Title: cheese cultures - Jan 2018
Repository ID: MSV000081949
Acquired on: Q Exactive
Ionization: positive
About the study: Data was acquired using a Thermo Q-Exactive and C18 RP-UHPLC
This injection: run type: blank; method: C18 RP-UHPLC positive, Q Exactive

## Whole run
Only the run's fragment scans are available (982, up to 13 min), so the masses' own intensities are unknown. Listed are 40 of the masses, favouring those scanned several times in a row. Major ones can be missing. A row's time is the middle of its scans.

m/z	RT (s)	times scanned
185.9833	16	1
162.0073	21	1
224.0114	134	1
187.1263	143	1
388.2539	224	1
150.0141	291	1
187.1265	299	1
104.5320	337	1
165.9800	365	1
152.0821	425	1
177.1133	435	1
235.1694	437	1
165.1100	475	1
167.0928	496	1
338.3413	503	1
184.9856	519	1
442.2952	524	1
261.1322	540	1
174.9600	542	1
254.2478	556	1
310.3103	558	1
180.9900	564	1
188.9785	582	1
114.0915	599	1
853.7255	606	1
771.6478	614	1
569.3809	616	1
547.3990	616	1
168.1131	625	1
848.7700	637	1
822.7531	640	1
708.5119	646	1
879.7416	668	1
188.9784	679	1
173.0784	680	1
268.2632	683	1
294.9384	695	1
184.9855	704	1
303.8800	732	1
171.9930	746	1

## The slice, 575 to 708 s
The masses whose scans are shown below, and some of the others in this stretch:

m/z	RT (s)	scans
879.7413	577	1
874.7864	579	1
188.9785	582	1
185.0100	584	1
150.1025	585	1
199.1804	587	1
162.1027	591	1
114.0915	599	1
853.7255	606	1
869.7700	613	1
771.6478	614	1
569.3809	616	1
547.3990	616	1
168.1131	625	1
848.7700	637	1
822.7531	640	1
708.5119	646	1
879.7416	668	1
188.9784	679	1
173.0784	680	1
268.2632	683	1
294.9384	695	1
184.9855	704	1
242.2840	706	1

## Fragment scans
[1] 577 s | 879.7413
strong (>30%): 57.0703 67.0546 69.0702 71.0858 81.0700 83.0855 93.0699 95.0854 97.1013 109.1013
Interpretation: Ion C55H100NaO6+, likely [M+Na]+ of C55H100O6; structure open. Estimated probability 0.90.
Fragment ions: m/z 57.0703 C4H9+; m/z 67.0546 C5H7+; m/z 69.0702 C5H9+; m/z 71.0858 C5H11+; m/z 81.0700 C6H9+; m/z 83.0855 C6H11+; m/z 93.0699 C7H9+; m/z 95.0854 C7H11+; m/z 97.1013 C7H13+; m/z 109.1013 C8H13+

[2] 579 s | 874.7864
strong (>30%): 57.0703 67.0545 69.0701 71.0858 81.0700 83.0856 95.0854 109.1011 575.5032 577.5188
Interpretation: Elutes with scan 1, and the two masses fit one molecule, C55H100O6, as [M+Na]+ there and [M+NH4]+ here. Level 3: TG 52:3 | C55H100O6 | [M+NH4]+.
Fragment ions: m/z 57.0703 C4H9+; m/z 67.0545 C5H7+; m/z 69.0701 C5H9+; m/z 71.0858 C5H11+; m/z 81.0700 C6H9+; m/z 83.0856 C6H11+; m/z 95.0854 C7H11+; m/z 109.1011 C8H13+; m/z 575.5032 C37H67O4+; m/z 577.5188 C37H69O4+

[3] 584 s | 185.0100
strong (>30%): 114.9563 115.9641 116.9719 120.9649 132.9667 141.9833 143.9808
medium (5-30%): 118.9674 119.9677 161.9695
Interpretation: Reads as inorganic or metal-containing ion. Estimated probability 0.80.

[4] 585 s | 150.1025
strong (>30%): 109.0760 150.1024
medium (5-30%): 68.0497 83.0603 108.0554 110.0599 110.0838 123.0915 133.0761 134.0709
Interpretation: Ion formula C8H12N3+; adduct and structure open. Estimated probability 1.00.
Fragment ions: m/z 68.0497 C4H6N+ loss of C4H6N2; m/z 83.0603 C4H7N2+ loss of C4H5N; m/z 108.0554 C5H6N3+ loss of C3H6; m/z 109.0760 C6H9N2+ loss of C2H3N; m/z 123.0915 C7H11N2+ loss of HCN; m/z 133.0761 C8H9N2+ loss of NH3; m/z 134.0709 C7H8N3+ loss of CH4; m/z 150.1024 C8H12N3+ precursor

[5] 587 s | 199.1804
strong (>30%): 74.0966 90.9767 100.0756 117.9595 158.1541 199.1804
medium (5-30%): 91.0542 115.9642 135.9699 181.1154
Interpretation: Ion formula C11H23N2O+; adduct and structure open. Estimated probability 0.96.
Fragment ions: m/z 74.0966 C4H12N+; m/z 91.0542 C7H7+; m/z 100.0756 C5H10NO+ loss of C6H13N; m/z 158.1541 C9H20NO+ loss of C2H3N; m/z 199.1804 C11H23N2O+ precursor

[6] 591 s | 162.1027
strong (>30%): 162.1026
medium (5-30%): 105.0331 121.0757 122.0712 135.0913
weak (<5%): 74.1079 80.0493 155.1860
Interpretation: Ion formula C9H12N3+; adduct and structure open. Estimated probability 1.00.
Fragment ions: m/z 80.0493 C5H6N+ loss of C4H6N2; m/z 105.0331 C5H3N3+•; m/z 121.0757 C7H9N2+ loss of C2H3N; m/z 122.0712 C6H8N3+ loss of C3H4; m/z 135.0913 C8H11N2+ loss of HCN; m/z 162.1026 C9H12N3+ precursor

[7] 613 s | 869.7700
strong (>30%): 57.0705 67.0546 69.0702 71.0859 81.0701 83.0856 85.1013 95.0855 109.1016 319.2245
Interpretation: Fragments with one fitting formula: 109.1016 C8H13+, 95.0855 C7H11+, 85.1013 C6H13+, 83.0856 C6H11+, 81.0701 C6H9+, 71.0859 C5H11+, 69.0702 C5H9+, 67.0546 C5H7+, 57.0705 C4H9+.

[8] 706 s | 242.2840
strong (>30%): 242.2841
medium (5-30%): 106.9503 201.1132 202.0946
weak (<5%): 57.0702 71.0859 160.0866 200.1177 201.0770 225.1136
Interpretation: Ion formula probably C16H36N+.

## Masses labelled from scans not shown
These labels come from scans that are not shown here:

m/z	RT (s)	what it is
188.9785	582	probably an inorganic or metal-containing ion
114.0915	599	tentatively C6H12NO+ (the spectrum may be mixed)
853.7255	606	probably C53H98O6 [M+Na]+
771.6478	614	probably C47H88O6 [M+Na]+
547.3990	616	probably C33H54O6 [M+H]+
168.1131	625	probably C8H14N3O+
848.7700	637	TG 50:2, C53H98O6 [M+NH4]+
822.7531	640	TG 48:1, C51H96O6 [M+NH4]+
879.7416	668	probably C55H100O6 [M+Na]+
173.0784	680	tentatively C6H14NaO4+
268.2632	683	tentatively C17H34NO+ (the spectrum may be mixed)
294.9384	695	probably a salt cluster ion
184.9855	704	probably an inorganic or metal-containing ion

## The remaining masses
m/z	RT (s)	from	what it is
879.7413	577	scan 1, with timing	probably [M+Na]+ of the molecule that gives 874.7864 (TG 52:3)
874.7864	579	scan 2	TG 52:3, C55H100O6 [M+NH4]+
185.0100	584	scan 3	probably an inorganic or metal-containing ion
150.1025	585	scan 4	C8H12N3+
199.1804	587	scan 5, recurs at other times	C11H23N2O+ (perhaps background, or a peak's tail)
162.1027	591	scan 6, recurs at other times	C9H12N3+ (perhaps background, or a peak's tail)
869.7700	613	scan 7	unknown
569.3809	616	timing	probably [M+Na]+ of the molecule that gives 547.3990 (C33H54O6)
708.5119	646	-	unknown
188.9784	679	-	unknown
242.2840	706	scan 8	tentatively C16H36N+

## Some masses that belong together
- At 579 s, 2 masses probably come from one molecule, TG 52:3 (C55H100O6): 874.7864 [M+NH4]+ and 879.7413 [M+Na]+.
- At 616 s, 2 masses probably come from one molecule, C33H54O6: 547.3990 [M+H]+ and 569.3809 [M+Na]+.